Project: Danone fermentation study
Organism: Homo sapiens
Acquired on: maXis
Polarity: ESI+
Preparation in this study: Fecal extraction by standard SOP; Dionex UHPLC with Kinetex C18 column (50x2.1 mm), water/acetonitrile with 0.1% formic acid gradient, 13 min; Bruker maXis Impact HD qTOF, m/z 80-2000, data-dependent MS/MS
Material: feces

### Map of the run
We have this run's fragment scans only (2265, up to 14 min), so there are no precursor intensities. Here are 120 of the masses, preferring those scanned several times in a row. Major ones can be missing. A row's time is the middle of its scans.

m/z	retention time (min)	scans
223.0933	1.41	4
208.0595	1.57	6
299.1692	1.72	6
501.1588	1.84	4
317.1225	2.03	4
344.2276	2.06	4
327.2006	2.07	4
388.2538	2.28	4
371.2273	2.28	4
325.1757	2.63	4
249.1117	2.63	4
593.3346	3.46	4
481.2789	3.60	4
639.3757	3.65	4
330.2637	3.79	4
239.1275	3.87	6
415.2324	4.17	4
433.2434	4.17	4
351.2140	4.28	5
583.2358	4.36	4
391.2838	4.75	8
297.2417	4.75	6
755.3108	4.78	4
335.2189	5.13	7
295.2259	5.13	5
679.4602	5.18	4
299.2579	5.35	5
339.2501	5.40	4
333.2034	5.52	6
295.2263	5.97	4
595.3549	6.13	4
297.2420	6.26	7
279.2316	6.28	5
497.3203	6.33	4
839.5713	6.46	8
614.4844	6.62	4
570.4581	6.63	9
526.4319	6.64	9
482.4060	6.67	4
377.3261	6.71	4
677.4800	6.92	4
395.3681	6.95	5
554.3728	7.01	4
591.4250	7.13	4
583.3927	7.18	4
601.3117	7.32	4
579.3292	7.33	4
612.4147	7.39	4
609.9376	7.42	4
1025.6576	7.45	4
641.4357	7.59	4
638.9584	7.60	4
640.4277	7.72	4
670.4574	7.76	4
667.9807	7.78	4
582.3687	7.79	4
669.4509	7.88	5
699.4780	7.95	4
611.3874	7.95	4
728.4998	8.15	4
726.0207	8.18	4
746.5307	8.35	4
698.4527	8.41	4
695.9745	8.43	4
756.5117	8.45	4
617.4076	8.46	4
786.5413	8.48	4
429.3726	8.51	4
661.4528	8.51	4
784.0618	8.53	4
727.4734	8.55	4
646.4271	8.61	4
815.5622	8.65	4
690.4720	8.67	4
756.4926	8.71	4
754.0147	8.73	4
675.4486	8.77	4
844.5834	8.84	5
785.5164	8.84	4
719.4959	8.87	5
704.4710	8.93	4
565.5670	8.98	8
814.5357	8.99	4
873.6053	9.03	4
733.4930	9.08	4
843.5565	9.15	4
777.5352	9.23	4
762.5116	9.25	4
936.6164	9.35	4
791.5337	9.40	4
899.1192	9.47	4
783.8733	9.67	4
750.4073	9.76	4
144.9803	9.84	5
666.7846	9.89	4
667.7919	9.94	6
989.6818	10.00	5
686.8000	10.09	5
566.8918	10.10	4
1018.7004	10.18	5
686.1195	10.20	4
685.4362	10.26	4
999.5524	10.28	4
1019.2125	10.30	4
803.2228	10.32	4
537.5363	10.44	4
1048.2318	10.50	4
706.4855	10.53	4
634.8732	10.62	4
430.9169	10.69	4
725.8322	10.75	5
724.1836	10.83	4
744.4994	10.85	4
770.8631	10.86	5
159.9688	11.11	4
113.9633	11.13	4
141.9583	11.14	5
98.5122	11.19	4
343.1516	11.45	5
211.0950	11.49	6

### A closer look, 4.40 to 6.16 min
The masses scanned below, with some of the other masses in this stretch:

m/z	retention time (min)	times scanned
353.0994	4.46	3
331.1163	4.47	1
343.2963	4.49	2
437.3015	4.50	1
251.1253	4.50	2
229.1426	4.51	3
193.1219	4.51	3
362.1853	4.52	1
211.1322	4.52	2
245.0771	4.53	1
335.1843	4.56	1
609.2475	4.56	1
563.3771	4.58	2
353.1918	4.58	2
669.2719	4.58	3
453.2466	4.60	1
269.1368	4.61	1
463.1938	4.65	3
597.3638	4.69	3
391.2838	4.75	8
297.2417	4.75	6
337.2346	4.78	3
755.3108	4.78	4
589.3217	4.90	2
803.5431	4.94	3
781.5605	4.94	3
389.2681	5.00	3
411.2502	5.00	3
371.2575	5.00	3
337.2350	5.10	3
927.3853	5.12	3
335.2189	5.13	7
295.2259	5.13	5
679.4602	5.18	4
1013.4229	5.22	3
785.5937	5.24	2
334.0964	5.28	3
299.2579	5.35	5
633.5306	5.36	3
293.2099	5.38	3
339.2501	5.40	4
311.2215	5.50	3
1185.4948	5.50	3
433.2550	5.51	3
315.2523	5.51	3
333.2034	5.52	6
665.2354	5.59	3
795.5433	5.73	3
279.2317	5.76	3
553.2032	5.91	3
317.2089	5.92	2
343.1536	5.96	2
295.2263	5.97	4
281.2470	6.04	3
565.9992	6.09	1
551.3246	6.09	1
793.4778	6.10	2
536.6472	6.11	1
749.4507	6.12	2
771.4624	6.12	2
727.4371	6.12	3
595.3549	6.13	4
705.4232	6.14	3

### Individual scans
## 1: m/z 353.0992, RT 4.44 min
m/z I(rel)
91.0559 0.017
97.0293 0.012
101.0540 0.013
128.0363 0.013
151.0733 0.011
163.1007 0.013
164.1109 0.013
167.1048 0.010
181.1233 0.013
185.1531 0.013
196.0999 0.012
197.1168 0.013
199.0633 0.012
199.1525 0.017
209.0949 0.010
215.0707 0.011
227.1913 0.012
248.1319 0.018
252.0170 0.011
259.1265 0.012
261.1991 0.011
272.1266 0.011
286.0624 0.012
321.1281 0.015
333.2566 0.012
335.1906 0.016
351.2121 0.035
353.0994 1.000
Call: Ion formula probably C18H18NaO6+. This scan alone may not settle the call.

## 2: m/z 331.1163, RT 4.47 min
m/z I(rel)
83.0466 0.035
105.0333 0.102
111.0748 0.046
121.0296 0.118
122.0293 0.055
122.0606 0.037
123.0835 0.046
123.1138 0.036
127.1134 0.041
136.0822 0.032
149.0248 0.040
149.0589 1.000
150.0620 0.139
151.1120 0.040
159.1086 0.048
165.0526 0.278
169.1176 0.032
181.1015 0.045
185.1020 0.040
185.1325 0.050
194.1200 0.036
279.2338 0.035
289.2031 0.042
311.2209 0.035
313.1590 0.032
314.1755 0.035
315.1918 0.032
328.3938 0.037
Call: Ion formula probably C18H19O6+. (p = 0.57)

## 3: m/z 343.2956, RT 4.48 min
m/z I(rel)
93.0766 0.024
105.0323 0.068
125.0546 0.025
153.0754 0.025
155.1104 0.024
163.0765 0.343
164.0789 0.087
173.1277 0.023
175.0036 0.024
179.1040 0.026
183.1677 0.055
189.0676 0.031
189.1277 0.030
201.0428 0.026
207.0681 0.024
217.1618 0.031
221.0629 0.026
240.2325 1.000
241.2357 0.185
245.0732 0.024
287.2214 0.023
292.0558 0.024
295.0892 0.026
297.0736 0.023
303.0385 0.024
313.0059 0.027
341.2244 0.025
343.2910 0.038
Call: Ion formula probably C19H39N2O3+. This scan alone may not settle the call. (p = 0.87)

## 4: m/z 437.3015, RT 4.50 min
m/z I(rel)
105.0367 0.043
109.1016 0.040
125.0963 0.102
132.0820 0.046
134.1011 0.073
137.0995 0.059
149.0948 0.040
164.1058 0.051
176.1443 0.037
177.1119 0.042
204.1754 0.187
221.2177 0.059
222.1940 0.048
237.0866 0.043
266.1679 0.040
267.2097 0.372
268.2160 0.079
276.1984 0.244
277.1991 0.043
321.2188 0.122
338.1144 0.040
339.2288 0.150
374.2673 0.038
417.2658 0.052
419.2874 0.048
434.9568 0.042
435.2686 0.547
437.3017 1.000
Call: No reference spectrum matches. No confident formula. Low-mass fragments fit 125.0963 C8H13O+, 109.1016 C8H13+.

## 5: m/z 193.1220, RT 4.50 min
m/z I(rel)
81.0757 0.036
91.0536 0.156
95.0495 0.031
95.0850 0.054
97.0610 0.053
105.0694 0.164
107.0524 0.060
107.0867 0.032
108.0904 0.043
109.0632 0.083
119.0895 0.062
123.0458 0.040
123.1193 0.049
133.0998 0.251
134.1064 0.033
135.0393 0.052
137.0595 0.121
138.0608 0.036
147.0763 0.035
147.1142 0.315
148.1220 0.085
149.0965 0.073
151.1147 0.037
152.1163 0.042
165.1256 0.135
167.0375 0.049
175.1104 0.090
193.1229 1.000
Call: Ion formula C12H17O2+; adduct and structure open. This scan alone may not settle the call.

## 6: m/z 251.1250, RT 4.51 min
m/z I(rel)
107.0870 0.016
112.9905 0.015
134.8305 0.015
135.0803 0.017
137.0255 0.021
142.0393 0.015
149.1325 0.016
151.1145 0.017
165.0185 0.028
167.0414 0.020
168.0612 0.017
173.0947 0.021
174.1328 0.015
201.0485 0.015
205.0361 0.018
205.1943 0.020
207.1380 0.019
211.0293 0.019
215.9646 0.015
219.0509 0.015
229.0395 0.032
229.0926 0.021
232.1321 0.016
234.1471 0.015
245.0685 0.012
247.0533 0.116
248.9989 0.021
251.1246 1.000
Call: Ion formula C12H20NaO4+; adduct and structure open. This ion alone may not settle the call.

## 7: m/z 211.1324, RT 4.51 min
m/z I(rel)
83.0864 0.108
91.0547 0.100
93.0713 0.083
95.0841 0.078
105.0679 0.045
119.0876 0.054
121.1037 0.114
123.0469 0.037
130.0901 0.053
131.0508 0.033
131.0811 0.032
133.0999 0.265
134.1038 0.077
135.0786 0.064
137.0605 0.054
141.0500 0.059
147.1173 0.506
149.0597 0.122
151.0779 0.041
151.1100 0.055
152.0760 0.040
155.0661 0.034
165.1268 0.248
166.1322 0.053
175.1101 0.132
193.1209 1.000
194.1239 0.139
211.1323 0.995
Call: C12H19O3+; most likely C12H18O3 as [M+H]+. No structure assigned.

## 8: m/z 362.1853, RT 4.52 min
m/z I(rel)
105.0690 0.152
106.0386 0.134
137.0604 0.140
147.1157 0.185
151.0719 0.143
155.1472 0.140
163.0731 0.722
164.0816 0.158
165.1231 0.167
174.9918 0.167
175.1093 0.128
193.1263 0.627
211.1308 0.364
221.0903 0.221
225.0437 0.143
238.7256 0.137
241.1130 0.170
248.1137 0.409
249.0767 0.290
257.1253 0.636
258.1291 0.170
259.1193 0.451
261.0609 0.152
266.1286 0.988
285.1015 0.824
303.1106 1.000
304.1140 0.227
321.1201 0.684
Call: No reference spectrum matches. No confident formula. Precursor loses C3H9N to 303.1106. Low-mass fragments fit 165.1231 C6H17N2O3+, 147.1157 C11H15+, 137.0604 C8H9O2+, 105.0690 C8H9+.

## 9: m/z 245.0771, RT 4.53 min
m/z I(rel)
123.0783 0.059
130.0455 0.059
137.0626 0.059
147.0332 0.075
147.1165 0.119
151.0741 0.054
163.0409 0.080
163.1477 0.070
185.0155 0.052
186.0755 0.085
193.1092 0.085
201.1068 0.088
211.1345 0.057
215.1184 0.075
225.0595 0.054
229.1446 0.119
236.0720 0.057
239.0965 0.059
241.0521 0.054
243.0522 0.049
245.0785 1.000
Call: Ion formula probably C12H14NaO4+. This scan alone may not settle the call.

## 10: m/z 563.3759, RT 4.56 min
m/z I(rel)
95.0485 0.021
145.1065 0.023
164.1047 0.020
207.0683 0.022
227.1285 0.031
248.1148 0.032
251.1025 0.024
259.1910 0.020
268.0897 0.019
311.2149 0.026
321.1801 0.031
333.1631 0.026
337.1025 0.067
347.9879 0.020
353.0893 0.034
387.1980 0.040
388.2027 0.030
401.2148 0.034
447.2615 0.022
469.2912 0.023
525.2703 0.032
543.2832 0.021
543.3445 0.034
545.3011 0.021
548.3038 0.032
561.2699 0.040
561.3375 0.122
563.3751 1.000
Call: Ion formula probably C27H56NaO10+. This ion alone may not settle the call.

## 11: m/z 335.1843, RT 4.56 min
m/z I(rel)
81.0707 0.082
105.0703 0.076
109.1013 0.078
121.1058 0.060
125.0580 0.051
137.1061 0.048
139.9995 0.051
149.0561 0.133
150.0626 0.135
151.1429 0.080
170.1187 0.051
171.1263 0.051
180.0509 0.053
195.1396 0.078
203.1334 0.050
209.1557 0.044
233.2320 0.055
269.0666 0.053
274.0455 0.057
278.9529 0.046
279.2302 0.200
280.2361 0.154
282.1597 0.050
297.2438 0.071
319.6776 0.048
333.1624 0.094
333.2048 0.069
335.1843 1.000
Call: Ion formula probably C17H28NaO5+. This ion alone may not settle the call.

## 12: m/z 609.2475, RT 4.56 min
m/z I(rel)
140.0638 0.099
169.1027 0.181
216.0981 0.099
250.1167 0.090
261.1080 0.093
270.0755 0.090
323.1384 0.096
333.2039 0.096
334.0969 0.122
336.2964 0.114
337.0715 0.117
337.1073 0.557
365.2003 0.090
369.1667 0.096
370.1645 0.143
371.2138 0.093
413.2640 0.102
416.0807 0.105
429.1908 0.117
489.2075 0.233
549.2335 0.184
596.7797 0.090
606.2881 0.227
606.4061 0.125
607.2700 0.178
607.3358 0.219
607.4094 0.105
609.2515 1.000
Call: Ion formula probably C28H42NaO13+. This scan alone may not settle the call.

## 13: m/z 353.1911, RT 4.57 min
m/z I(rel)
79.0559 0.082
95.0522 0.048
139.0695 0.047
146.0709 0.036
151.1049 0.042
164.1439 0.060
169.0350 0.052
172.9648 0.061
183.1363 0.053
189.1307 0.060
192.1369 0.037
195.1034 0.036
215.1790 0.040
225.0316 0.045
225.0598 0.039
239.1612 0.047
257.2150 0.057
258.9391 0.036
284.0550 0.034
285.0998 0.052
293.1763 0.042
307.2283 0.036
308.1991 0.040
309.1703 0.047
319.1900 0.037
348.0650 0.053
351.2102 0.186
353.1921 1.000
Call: Ion formula probably C17H30NaO6+. This ion alone may not settle the call.

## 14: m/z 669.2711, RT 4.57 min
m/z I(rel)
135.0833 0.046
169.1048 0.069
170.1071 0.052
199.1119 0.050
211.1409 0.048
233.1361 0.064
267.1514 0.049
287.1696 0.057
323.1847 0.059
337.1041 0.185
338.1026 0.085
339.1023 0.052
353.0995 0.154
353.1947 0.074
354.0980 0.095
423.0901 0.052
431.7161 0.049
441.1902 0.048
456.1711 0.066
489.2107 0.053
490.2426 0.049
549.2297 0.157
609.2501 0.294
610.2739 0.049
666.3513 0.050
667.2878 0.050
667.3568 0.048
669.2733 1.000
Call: Ion formula probably C30H46NaO15+. This scan alone may not settle the call. (p = 0.81)

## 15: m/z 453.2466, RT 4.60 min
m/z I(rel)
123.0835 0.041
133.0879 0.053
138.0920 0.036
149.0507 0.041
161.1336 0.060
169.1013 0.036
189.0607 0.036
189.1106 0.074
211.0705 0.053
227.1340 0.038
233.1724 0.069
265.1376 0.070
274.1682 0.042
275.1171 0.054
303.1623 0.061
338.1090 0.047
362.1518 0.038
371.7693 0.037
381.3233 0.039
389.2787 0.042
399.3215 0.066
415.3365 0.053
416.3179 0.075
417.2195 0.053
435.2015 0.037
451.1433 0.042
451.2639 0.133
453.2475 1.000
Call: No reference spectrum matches. No confident formula. Low-mass fragments fit 169.1013 C13H13+, 138.0920 C8H12NO+.

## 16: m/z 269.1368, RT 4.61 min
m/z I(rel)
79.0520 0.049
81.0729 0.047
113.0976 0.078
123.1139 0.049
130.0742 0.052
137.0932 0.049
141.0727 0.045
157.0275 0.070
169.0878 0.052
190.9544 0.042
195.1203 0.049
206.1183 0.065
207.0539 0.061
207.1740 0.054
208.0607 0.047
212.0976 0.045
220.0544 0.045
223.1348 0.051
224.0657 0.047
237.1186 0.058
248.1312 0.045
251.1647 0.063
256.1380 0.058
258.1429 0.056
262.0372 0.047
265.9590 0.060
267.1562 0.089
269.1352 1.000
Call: Ion formula probably C12H22NaO5+. This ion alone may not settle the call.

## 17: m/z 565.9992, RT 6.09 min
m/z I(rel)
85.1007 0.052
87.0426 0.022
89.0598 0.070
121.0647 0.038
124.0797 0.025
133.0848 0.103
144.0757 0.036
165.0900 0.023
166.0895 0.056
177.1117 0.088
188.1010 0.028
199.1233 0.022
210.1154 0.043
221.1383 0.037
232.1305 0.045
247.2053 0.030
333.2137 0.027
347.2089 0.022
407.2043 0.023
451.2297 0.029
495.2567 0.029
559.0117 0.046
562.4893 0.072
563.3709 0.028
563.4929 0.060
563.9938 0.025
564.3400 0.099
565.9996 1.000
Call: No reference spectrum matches. No confident formula. Low-mass fragments fit 144.0757 C5H10N3O2+, 89.0598 C4H9O2+, 85.1007 C6H13+. Commonly read as 89.0598 (polyethylene glycol unit), though other structures fit.

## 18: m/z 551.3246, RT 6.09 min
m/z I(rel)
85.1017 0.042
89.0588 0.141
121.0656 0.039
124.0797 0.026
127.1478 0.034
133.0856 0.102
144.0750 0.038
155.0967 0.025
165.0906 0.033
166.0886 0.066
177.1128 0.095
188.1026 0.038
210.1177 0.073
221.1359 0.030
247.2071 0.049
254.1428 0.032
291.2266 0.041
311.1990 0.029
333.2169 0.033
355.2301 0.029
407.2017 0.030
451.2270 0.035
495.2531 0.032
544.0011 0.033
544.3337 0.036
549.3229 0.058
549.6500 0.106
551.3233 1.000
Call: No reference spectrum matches. No confident formula. Low-mass fragments fit 127.1478 C9H19+, 89.0588 C4H9O2+, 85.1017 C6H13+. Commonly read as 89.0588 (polyethylene glycol unit), though other structures fit.

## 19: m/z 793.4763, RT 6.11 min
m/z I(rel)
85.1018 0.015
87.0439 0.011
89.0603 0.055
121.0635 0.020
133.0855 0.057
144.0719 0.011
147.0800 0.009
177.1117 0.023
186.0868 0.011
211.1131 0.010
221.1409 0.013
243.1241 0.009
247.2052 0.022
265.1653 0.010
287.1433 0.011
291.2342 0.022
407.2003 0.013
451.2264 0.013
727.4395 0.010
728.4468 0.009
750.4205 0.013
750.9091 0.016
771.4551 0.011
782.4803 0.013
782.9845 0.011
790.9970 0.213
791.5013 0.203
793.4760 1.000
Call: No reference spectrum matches. No confident formula. Low-mass fragments fit 89.0603 C4H9O2+, 85.1018 C6H13+. Commonly read as 89.0603 (polyethylene glycol unit), though other structures fit.

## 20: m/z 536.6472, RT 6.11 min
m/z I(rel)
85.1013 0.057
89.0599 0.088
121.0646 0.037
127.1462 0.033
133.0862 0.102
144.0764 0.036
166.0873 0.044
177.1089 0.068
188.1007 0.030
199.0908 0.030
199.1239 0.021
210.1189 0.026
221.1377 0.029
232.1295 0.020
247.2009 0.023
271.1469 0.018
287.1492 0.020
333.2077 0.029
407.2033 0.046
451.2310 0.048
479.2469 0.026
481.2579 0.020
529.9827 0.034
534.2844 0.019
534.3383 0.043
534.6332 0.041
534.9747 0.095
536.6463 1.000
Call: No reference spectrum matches. No confident formula. Low-mass fragments fit 144.0764 C5H10N3O2+, 133.0862 C6H13O3+, 89.0599 C4H9O2+, 85.1013 C6H13+. Commonly read as 133.0862 (polyethylene glycol unit), 89.0599 (polyethylene glycol unit), though other structures fit.

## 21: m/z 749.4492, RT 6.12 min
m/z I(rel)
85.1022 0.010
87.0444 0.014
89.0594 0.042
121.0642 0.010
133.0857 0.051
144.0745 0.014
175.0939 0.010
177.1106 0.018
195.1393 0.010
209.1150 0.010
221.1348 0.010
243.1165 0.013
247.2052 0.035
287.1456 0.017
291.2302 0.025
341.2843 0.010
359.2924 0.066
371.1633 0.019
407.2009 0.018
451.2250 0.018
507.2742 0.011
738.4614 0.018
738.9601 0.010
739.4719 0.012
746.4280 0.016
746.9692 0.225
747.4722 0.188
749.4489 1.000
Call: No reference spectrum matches. No confident formula. Low-mass fragments fit 89.0594 C4H9O2+, 87.0444 C4H7O2+. Commonly read as 89.0594 (polyethylene glycol unit), though other structures fit.

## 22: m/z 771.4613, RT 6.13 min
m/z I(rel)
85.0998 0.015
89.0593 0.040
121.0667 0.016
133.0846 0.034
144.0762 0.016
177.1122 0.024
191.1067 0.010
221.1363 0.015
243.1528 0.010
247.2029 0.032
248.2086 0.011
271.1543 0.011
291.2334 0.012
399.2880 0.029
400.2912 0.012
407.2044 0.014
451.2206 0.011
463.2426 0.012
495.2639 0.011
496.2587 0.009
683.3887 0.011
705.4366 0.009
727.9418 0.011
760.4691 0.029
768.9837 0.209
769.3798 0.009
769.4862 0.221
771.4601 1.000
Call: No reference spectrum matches. No confident formula. Low-mass fragments fit 144.0762 C5H10N3O2+, 89.0593 C4H9O2+. Commonly read as 89.0593 (polyethylene glycol unit), though other structures fit.

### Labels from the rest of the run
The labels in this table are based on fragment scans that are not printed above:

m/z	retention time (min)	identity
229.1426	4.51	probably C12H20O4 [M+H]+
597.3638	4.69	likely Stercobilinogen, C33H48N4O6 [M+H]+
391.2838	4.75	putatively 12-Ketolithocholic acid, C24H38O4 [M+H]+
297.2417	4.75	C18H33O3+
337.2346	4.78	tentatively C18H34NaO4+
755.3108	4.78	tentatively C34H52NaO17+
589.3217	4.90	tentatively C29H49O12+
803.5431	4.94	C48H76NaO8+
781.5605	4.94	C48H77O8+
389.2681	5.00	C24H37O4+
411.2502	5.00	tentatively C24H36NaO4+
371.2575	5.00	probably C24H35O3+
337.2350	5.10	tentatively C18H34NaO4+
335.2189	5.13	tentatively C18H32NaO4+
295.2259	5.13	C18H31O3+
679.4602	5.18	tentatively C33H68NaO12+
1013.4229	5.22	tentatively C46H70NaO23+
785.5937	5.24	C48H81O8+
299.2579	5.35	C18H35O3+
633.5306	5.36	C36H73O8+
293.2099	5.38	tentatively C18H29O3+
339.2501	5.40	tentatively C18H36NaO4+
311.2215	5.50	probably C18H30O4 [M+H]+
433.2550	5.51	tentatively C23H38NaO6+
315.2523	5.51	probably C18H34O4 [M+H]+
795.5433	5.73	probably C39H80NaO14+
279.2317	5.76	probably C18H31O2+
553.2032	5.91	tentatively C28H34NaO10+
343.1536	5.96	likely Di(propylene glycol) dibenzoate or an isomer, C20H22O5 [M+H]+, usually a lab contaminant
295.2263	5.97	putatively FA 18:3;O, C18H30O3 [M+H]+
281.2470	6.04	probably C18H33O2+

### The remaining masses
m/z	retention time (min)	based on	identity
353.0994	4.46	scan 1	tentatively C18H18NaO6+
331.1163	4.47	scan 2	tentatively C18H19O6+
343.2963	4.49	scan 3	tentatively C19H39N2O3+
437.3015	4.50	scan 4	unknown
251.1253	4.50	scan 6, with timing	probably [M+Na]+ of the molecule that gives 229.1426 (C12H20O4)
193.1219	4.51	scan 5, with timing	probably [M+H-2H2O]+ of the molecule that gives 229.1426 (C12H20O4)
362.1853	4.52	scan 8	unknown
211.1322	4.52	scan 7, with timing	probably [M+H-H2O]+ of the molecule that gives 229.1426 (C12H20O4)
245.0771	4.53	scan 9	tentatively C12H14NaO4+
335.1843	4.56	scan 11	tentatively C17H28NaO5+
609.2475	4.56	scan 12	tentatively C28H42NaO13+
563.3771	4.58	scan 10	tentatively C27H56NaO10+
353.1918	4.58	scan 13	tentatively C17H30NaO6+
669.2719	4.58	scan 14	tentatively C30H46NaO15+
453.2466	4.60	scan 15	unknown
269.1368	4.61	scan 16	tentatively C12H22NaO5+
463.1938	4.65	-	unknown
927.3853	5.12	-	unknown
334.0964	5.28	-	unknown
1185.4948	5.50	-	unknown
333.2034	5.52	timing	probably [M+Na]+ of the molecule that gives 311.2215 (C18H30O4)
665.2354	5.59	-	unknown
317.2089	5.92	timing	probably [M+Na]+ of the molecule that gives 295.2263 (putatively FA 18:3;O)
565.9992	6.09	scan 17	unknown
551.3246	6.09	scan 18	unknown
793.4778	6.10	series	probably an ethoxylated polymer, in a series 44.026 Da apart in neutral mass
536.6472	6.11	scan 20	unknown
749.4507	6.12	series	probably an ethoxylated polymer, in a series 44.026 Da apart in neutral mass
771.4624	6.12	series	probably an ethoxylated polymer, in a series 44.026 Da apart in neutral mass
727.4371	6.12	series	probably an ethoxylated polymer, in a series 44.026 Da apart in neutral mass
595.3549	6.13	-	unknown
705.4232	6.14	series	probably an ethoxylated polymer, in a series 44.026 Da apart in neutral mass

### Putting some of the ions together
- At 4.51 min, 4 masses probably come from one molecule, C12H20O4: 229.1426 [M+H]+, 251.1253 [M+Na]+, 211.1322 [M+H-H2O]+ and 193.1219 [M+H-2H2O]+.
- At 5.50 min, 2 masses probably come from one molecule, C18H30O4: 311.2215 [M+H]+ and 333.2034 [M+Na]+.
- At 5.97 min, 2 masses probably come from one molecule, putatively FA 18:3;O (C18H30O3): 295.2263 [M+H]+ and 317.2089 [M+Na]+.